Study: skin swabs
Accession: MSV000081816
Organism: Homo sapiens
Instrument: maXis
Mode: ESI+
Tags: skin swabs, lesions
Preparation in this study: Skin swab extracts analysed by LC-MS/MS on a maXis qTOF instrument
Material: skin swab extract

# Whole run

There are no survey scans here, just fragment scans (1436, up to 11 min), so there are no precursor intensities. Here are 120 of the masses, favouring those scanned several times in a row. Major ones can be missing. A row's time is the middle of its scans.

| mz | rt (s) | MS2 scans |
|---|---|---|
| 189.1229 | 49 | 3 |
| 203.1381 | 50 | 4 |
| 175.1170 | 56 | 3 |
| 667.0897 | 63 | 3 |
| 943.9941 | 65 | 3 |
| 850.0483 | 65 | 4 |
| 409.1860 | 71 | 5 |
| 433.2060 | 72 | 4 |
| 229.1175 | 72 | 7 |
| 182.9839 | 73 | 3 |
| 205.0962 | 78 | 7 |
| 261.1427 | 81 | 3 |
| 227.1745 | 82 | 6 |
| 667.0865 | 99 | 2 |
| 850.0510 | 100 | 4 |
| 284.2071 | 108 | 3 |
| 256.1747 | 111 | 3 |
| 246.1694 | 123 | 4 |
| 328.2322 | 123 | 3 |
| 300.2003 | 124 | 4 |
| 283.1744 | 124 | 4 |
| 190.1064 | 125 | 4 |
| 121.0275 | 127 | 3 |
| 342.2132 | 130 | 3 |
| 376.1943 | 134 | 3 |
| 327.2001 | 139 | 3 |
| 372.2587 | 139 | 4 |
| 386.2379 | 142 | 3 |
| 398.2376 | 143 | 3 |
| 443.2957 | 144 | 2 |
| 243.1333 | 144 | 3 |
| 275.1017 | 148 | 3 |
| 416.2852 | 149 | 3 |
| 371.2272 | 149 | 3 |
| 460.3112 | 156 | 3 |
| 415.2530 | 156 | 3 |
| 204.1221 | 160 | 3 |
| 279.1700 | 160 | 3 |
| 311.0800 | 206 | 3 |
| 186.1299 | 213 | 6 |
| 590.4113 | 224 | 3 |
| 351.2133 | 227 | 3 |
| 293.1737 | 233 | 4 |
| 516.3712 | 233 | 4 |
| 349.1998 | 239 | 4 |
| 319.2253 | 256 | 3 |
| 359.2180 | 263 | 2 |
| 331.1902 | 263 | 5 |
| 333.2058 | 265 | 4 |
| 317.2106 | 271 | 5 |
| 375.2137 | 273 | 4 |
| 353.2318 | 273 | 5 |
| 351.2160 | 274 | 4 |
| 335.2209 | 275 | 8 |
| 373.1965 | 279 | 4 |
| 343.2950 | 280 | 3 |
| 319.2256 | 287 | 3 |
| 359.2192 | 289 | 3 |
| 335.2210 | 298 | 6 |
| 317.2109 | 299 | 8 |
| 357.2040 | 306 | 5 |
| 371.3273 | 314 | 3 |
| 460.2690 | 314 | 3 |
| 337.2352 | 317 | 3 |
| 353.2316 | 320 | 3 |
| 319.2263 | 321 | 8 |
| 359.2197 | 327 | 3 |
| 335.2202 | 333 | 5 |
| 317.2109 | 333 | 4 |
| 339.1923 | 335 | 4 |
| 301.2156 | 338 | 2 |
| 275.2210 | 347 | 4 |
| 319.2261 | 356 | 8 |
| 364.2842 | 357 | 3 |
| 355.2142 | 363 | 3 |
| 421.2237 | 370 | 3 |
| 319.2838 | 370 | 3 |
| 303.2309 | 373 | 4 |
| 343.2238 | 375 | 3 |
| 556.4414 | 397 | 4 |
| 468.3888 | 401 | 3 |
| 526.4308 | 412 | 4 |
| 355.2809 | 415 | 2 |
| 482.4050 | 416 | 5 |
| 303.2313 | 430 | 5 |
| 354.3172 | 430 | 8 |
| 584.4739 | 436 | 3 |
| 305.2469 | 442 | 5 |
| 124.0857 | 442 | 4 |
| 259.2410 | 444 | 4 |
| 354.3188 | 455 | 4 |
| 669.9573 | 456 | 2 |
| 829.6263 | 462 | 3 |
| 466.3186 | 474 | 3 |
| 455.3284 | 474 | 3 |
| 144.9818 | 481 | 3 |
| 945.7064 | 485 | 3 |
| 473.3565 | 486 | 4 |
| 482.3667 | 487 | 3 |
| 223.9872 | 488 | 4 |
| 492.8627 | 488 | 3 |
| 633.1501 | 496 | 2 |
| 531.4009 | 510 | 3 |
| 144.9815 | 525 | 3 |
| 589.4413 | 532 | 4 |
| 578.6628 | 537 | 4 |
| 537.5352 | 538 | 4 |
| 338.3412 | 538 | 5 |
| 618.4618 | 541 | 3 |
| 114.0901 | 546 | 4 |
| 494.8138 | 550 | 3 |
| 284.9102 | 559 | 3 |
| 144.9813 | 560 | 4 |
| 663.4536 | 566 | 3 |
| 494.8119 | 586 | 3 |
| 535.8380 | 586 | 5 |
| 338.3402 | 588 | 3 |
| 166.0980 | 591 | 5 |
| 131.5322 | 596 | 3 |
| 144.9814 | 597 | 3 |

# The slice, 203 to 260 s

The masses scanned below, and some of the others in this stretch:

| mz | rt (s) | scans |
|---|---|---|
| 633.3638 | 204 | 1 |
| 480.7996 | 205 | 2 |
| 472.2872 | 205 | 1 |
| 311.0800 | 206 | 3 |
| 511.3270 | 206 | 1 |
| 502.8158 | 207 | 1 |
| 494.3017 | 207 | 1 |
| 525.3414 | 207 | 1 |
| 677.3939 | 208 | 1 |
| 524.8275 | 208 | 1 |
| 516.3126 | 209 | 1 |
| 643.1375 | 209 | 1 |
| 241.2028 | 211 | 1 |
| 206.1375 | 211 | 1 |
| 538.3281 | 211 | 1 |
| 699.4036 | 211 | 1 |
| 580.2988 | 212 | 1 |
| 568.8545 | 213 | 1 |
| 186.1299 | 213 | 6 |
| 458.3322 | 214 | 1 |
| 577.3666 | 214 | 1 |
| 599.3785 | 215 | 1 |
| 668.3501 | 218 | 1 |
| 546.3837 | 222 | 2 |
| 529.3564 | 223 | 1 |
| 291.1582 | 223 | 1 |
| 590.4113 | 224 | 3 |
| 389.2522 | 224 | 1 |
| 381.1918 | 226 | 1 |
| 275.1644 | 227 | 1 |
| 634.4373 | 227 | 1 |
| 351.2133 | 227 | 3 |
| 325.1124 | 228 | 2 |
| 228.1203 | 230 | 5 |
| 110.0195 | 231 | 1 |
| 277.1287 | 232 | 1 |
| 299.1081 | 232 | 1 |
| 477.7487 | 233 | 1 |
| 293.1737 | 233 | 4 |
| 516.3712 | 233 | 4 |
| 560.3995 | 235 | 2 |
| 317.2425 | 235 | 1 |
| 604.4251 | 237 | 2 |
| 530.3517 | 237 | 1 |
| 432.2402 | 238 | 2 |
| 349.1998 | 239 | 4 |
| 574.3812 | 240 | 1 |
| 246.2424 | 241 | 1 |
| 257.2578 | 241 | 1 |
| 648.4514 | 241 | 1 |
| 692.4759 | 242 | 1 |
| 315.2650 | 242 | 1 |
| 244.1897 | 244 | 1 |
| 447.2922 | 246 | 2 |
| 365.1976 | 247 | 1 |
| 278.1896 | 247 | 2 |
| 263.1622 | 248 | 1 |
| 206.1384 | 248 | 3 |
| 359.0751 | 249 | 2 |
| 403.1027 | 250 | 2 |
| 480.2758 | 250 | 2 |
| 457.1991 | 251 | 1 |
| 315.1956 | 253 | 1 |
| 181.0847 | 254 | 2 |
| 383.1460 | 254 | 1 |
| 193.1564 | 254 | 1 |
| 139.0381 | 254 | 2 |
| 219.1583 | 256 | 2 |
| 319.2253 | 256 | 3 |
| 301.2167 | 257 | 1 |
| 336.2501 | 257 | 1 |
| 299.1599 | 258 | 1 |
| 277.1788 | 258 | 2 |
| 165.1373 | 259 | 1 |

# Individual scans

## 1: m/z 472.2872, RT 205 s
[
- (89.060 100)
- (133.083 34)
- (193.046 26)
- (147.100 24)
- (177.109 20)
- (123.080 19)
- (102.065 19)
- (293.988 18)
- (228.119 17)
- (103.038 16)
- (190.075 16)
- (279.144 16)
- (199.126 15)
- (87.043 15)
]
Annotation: By mass alone: 103.038 C4H7O3+, 89.060 C4H9O2+, 87.043 C4H7O2+. Commonly read as 89.060 (polyethylene glycol unit), though other structures fit.

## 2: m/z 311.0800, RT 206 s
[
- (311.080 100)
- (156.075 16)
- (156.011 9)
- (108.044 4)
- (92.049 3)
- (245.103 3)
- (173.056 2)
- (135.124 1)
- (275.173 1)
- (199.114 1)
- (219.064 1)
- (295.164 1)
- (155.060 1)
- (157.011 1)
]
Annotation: Formula C12H14N4O4S, ion [M+H]+. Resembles Sulfadimethoxine (COc1cc(NS(=O)(=O)c2ccc(N)cc2)nc(OC)n1) but not peak for peak; possibly an isomer. Could also be Sulfadoxine (COc1ncnc(NS(=O)(=O)c2ccc(N)cc2)c1OC). (Benzene and substituted derivatives).
Peak formulas, by exact mass: 311.080: C12H15N4O4S+ (precursor); 245.103: C12H13N4O2+ loss of H2O2S; 173.056: C6H9N2O4+; 156.075: C6H10N3O2+; 156.011: C6H6NO2S+; 108.044: C6H6NO+; 92.049: C6H6N+

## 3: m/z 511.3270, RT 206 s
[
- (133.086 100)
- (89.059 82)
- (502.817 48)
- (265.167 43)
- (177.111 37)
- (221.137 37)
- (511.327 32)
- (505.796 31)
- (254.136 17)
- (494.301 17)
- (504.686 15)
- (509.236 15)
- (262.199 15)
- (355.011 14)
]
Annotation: Losses from the precursor: NH3 to 494.301. By mass alone: 89.059 C4H9O2+. Commonly read as 89.059 (polyethylene glycol unit), though other structures fit.

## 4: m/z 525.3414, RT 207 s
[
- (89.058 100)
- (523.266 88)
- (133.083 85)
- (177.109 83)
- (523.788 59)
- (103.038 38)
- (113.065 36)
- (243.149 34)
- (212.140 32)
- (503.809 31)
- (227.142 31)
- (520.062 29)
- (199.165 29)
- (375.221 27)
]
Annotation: By mass alone: 103.038 C4H7O3+, 89.058 C4H9O2+. Commonly read as 89.058 (polyethylene glycol unit), though other structures fit.

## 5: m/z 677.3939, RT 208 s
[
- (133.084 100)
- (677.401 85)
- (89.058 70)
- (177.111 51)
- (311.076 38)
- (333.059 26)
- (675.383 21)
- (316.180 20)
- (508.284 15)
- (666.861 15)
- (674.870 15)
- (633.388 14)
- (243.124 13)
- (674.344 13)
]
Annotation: By mass alone: 89.058 C4H9O2+. Commonly read as 89.058 (polyethylene glycol unit), though other structures fit.

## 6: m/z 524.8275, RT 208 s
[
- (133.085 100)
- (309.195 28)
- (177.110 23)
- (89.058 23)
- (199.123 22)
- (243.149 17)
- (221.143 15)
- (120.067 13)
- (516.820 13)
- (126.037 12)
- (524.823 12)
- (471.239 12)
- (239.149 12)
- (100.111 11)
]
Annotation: By mass alone: 100.111 C6H14N+, 89.058 C4H9O2+. Commonly read as 89.058 (polyethylene glycol unit), though other structures fit.

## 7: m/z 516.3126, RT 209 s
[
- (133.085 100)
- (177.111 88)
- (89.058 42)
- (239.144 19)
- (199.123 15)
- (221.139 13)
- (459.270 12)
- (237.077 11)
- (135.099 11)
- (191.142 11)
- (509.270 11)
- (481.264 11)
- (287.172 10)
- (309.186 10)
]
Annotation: By mass alone: 89.058 C4H9O2+. Commonly read as 89.058 (polyethylene glycol unit), though other structures fit.

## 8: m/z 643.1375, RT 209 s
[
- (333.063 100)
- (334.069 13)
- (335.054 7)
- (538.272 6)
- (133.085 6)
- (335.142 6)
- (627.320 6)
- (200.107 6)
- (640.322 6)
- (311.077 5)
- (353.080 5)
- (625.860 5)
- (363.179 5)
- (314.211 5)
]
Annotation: Elutes with scan 2, and together they fit one molecule, C12H14N4O4S, as [M+H]+ there and [2M+Na]+ here. So this ion is probably C24H28N8NaO8S2+.
Peak formulas, by exact mass: 133.085: C6H13O3+

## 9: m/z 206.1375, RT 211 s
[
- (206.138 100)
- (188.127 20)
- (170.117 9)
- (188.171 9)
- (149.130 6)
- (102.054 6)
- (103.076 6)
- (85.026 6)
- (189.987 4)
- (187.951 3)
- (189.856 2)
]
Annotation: Tentatively Dexpanthenol, CC(C)(CO)C(O)C(=O)NCCCO (C9H19NO4, [M+H]+). (p = 0.61).
Peak formulas, by exact mass: 206.138: C9H20NO4+ (precursor); 188.127: C9H18NO3+ loss of H2O; 170.117: C9H16NO2+ loss of 2 H2O; 103.076: C5H11O2+; 102.054: C4H8NO2+
Possible structures for C9H19NO4 [M+H]+ (probability): Dexpanthenol, CC(C)(CO)C(O)C(=O)NCCCO, p=0.61; 2-propylazepane-3,4,5,6-tetrol, CCCC1NCC(O)C(O)C(O)C1O, p=0.04; other, p=0.35

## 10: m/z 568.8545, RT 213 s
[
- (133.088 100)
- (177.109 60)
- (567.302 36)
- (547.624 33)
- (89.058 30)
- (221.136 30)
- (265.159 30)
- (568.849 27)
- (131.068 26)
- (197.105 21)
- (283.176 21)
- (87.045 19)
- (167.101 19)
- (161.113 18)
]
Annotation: By mass alone: 89.058 C4H9O2+, 87.045 C4H7O2+. Commonly read as 89.058 (polyethylene glycol unit), though other structures fit.

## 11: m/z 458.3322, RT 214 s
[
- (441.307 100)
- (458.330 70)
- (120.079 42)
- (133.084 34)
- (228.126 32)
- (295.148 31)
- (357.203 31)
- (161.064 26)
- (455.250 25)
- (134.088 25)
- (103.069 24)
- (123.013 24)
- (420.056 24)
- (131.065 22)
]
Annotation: Losses from the precursor: NH3 to 441.307.

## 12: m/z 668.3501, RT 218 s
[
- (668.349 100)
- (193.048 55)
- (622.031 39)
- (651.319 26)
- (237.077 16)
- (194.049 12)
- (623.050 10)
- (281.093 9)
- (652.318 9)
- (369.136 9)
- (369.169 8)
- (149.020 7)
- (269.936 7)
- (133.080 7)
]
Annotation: Likely formula C30H50O15 ([M+NH4]+, ion C30H54NO15+). A better scan would help confirm this. (p = 0.75).
Peak formulas, by exact mass: 668.349: C30H54NO15+ (precursor); 652.318: C29H50NO15+ loss of CH4; 651.319: C30H51O15+ loss of NH3; 369.136: C14H25O11+; 281.093: C21H13O+; 237.077: C12H13O5+; 193.048: C10H9O4+

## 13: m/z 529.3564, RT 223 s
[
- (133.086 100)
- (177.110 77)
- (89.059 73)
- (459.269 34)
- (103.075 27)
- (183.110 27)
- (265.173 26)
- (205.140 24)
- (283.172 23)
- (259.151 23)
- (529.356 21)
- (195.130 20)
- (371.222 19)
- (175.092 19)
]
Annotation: By mass alone: 89.059 C4H9O2+. Commonly read as 89.059 (polyethylene glycol unit), though other structures fit.

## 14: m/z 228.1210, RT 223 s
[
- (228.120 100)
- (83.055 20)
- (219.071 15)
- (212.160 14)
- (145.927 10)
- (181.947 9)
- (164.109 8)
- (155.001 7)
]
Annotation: Ion formula C9H19NNaO4+; adduct and structure open. This ion alone may not settle the call.

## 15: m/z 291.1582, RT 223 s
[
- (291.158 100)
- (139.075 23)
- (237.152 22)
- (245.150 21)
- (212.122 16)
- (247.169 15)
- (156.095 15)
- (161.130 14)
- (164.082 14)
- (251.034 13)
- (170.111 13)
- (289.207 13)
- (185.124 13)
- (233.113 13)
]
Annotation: Ion formula C17H23O4+; adduct and structure open. A better scan would help confirm this.

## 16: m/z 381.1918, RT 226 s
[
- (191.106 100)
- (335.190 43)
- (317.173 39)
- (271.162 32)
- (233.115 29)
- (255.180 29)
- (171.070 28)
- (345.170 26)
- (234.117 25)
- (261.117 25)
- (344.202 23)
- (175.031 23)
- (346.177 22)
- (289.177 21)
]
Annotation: Losses from the precursor: 2 H2O to 345.170, CH2O2 + H2O to 317.173. Ranked ion formulas (unconfirmed): C21H25N4O3+ 0.34.

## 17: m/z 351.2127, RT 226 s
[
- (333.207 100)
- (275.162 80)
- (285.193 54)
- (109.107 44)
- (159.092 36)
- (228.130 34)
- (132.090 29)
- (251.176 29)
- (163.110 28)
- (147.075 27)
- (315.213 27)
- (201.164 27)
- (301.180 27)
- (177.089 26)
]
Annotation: Ion formula C20H31O5+; adduct and structure open. A better scan would help confirm this. Much of the strong signal is not assigned to this ion.

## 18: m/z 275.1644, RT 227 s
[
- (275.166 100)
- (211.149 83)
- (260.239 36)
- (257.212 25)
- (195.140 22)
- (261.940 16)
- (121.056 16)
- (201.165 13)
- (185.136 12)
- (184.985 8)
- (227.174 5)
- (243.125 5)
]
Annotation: Best ion formula, uncertain: C17H23O3+. A better scan would help confirm this. (p = 0.84).
Peak formulas, by exact mass: 275.166: C17H23O3+ (precursor); 211.149: C16H19+ loss of CH2O2 + H2O; 201.165: C15H21+ loss of C2H2O3; 195.140: C12H19O2+ loss of C5H4O

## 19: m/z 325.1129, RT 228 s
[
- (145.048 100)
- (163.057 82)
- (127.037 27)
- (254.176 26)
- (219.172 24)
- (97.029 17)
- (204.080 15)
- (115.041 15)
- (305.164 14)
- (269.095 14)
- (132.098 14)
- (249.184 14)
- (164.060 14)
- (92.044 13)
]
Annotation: Ion formula C12H21O10+; adduct and structure open. Much of the strong signal is not assigned to this ion.

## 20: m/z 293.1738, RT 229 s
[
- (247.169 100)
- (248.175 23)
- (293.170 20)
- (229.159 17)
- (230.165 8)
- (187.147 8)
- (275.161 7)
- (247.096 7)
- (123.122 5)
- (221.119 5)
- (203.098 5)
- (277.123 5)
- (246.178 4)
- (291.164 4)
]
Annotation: Likely formula C17H24O4 ([M+H]+, ion C17H25O4+). (p = 0.82).
Peak formulas, by exact mass: 275.161: C17H23O3+ loss of H2O; 247.169: C16H23O2+ loss of CH2O2; 229.159: C16H21O+ loss of CH2O2 + H2O; 221.119: C13H17O3+ loss of C4H8O; 187.147: C14H19+

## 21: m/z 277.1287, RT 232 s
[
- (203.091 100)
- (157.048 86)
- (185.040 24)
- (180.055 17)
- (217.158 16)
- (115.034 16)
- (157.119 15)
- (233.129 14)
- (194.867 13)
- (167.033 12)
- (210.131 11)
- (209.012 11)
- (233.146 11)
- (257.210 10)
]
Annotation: [M+H]+ of C12H20O7, probably Triethyl citrate, CCOC(=O)CC(O)(CC(=O)OCC)C(=O)OCC. (p = 0.84). Likely class: Carboxylic acids and derivatives.
Peak formulas, by exact mass: 203.091: C9H15O5+ loss of C3H6O2; 157.048: C7H9O4+
Possible structures for C12H20O7 [M+H]+ (probability): Triethyl citrate, CCOC(=O)CC(O)(CC(=O)OCC)C(=O)OCC, p=0.84; diethyl 3-hydroxy-3-(2-methoxyacetyl)pentanedioate, CCOC(=O)CC(O)(CC(=O)OCC)C(=O)COC, p=0.05; CCOC(=O)CC(CC)(OCC(=O)O)C(=O)OCC, p=0.05; other, p=0.06

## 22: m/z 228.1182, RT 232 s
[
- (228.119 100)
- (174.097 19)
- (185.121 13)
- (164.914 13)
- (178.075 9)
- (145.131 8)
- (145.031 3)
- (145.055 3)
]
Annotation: Best ion formula, uncertain: C9H19NNaO4+. This ion alone may not settle the call.

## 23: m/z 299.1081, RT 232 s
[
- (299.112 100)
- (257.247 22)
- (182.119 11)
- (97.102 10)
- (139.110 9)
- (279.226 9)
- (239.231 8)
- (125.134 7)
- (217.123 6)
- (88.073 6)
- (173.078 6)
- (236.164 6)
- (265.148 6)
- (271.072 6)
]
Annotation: Ion formula C12H20NaO7+; adduct and structure open. This ion alone may not settle the call.

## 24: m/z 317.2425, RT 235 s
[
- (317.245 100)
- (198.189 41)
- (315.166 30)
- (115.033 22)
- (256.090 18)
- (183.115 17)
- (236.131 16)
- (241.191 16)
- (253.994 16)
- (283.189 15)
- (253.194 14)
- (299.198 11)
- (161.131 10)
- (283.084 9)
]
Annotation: Best ion formula, uncertain: C16H33N2O4+. A better scan would help confirm this. Much of the strong signal is not assigned to this ion.

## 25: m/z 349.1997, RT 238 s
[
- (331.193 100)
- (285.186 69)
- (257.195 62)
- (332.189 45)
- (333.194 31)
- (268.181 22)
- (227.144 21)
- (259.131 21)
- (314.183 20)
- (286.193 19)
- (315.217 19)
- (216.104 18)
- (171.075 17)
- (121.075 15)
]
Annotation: Likely formula C20H28O5 ([M+H]+, ion C20H29O5+). (p = 0.79).
Peak formulas, by exact mass: 331.193: C20H27O4+ loss of H2O; 285.186: C19H25O2+ loss of CH2O2 + H2O; 259.131: C16H19O3+ loss of C4H10O2; 227.144: C16H19O+

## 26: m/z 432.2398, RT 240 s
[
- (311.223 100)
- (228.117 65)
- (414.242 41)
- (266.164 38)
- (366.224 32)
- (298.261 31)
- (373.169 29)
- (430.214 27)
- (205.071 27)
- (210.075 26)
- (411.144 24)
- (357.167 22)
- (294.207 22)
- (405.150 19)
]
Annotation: Losses from the precursor: C3H9N to 373.169.

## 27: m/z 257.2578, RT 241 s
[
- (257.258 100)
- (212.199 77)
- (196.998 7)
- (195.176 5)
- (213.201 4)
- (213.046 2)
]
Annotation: Best ion formula, uncertain: C15H33N2O+. (p = 0.52).
Peak formulas, by exact mass: 257.258: C15H33N2O+ (precursor); 212.199: C13H26NO+ loss of C2H7N
Possible structures for C15H32N2O [M+H]+ (probability): N-[3-(dimethylamino)propyl]decanamide, CCCCCCCCCC(=O)NCCCN(C)C, p=0.13; other, p=0.87

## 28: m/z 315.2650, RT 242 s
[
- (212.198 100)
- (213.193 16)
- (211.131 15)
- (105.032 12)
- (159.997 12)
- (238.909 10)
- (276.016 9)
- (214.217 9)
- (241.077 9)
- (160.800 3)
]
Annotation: Ion formula C17H35N2O3+; adduct and structure open. A better scan would help confirm this. (p = 0.96).
Peak formulas, by exact mass: 214.217: C13H28NO+; 212.198: C13H26NO+; 105.032: C7H5O+
Possible structures for C17H34N2O3 [M+H]+ (probability): 2-[3-(decanoylamino)propyl-dimethylazaniumyl]acetate, CCCCCCCCCC(=O)NCCC[N+](C)(C)CC(=O)[O-], p=0.48; other, p=0.52

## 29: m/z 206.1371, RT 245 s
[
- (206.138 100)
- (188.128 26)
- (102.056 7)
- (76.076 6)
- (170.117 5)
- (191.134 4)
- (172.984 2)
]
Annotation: C9H19NO4, seen as [M+H]+; assigned to Dexpanthenol, CC(C)(CO)C(O)C(=O)NCCCO. (p = 0.92). Likely class: Fatty Acyls.
Peak formulas, by exact mass: 206.138: C9H20NO4+ (precursor); 188.128: C9H18NO3+ loss of H2O; 170.117: C9H16NO2+ loss of 2 H2O; 102.056: C4H8NO2+ from *C(=O)NCCCO; 76.076: C3H10NO+
Possible structures for C9H19NO4 [M+H]+ (probability): Dexpanthenol, CC(C)(CO)C(O)C(=O)NCCCO, p=0.92; other, p=0.08

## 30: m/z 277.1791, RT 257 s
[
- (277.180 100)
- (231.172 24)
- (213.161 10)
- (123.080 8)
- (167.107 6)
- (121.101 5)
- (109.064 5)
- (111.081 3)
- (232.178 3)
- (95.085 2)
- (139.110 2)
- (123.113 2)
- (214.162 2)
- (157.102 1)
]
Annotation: Ion formula C17H25O3+; adduct and structure open. (p = 1.00).
Peak formulas, by exact mass: 277.180: C17H25O3+ (precursor); 231.172: C16H23O+ loss of CH2O2; 213.161: C16H21+ loss of CH2O2 + H2O; 167.107: C10H15O2+; 157.102: C12H13+; 139.110: C9H15O+; 123.080: C8H11O+; 121.101: C9H13+; 111.081: C7H11O+; 109.064: C7H9O+; 95.085: C7H11+

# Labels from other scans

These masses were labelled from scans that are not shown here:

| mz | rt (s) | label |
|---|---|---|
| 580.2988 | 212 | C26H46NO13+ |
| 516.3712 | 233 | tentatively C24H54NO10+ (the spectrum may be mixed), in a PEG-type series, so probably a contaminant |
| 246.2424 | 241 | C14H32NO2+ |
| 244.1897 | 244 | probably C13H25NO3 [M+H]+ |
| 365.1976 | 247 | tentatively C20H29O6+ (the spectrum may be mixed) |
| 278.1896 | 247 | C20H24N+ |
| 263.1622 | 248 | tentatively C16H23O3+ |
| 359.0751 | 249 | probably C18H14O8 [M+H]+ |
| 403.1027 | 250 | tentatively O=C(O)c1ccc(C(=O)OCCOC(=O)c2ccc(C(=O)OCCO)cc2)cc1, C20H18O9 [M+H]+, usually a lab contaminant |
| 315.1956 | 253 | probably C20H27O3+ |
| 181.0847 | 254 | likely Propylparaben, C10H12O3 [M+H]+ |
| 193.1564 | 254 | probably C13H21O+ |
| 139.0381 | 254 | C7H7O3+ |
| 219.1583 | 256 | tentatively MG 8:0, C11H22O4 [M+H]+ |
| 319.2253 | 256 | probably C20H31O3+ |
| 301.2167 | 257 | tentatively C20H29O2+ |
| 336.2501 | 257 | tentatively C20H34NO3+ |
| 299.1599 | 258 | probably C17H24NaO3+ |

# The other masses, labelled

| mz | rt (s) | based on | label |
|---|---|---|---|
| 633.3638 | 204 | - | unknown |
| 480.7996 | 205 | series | likely an ethoxylated polymer, one of a series 44.026 Da apart in neutral mass |
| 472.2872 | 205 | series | likely an ethoxylated polymer, one of a series 44.026 Da apart in neutral mass |
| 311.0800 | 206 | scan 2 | tentatively Sulfadimethoxine or an isomer, C12H14N4O4S [M+H]+, often an added standard |
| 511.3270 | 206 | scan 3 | unknown |
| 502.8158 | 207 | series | likely an ethoxylated polymer, one of a series 44.026 Da apart in neutral mass |
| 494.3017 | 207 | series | likely an ethoxylated polymer, one of a series 44.026 Da apart in neutral mass |
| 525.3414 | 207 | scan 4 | unknown |
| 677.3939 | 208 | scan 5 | unknown |
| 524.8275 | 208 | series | likely an ethoxylated polymer, one of a series 44.026 Da apart in neutral mass |
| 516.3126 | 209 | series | likely an ethoxylated polymer, one of a series 44.026 Da apart in neutral mass |
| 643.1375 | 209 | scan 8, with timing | probably [2M+Na]+ of the molecule that gives 311.0800 (tentatively Sulfadimethoxine or an isomer), often an added standard |
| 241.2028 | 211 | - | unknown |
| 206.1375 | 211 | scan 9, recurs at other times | tentatively Dexpanthenol, C9H19NO4 [M+H]+ (perhaps background, or a peak's tail) |
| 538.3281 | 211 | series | likely an ethoxylated polymer, one of a series 44.026 Da apart in neutral mass |
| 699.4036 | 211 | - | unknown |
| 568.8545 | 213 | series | likely an ethoxylated polymer, one of a series 44.026 Da apart in neutral mass |
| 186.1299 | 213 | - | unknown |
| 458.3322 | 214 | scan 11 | unknown |
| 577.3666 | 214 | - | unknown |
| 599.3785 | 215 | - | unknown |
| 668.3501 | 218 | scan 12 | probably C30H50O15 [M+NH4]+ |
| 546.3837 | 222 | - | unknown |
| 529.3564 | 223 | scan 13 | unknown |
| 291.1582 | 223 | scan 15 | probably C17H23O4+ |
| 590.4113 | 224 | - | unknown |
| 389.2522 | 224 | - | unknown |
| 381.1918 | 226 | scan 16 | unknown |
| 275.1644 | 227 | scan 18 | tentatively C17H23O3+ |
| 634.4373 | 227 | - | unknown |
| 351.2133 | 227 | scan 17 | probably C20H31O5+ (the spectrum may be mixed) |
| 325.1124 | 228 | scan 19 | probably C12H21O10+ (the spectrum may be mixed) |
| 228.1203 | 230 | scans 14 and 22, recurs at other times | probably C9H19NNaO4+ (perhaps background, or a peak's tail) |
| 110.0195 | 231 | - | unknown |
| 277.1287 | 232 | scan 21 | likely Triethyl citrate, C12H20O7 [M+H]+, usually a lab contaminant |
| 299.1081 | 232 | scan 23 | probably C12H20NaO7+ |
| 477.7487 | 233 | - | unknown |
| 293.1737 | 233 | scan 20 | probably C17H24O4 [M+H]+ |
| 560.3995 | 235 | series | likely an ethoxylated polymer, one of a series 44.026 Da apart in neutral mass |
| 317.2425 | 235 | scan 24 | tentatively C16H33N2O4+ (the spectrum may be mixed) |
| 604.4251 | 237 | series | likely an ethoxylated polymer, one of a series 44.026 Da apart in neutral mass |
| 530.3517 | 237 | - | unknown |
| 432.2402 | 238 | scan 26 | unknown |
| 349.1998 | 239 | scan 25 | probably C20H28O5 [M+H]+ |
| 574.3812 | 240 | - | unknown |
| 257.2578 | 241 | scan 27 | tentatively C15H33N2O+ |
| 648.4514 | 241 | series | likely an ethoxylated polymer, one of a series 44.026 Da apart in neutral mass |
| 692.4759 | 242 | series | likely an ethoxylated polymer, one of a series 44.026 Da apart in neutral mass |
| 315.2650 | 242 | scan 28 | probably C17H35N2O3+ |
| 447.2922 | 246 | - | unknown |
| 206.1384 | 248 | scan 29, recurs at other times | Dexpanthenol, C9H19NO4 [M+H]+ (perhaps background, or a peak's tail) |
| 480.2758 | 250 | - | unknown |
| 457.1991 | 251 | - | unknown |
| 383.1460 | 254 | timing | probably [2M+Na]+ of the molecule that gives 181.0847 (likely Propylparaben) |
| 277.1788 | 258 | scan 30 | C17H25O3+ |
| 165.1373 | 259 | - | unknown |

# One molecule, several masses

- At 206 s, 2 masses probably come from one molecule, tentatively Sulfadimethoxine or an isomer (C12H14N4O4S), often an added standard: 311.0800 [M+H]+ and 643.1375 [2M+Na]+.
- At 254 s, 2 masses probably come from one molecule, likely Propylparaben (C10H12O3): 181.0847 [M+H]+ and 383.1460 [2M+Na]+.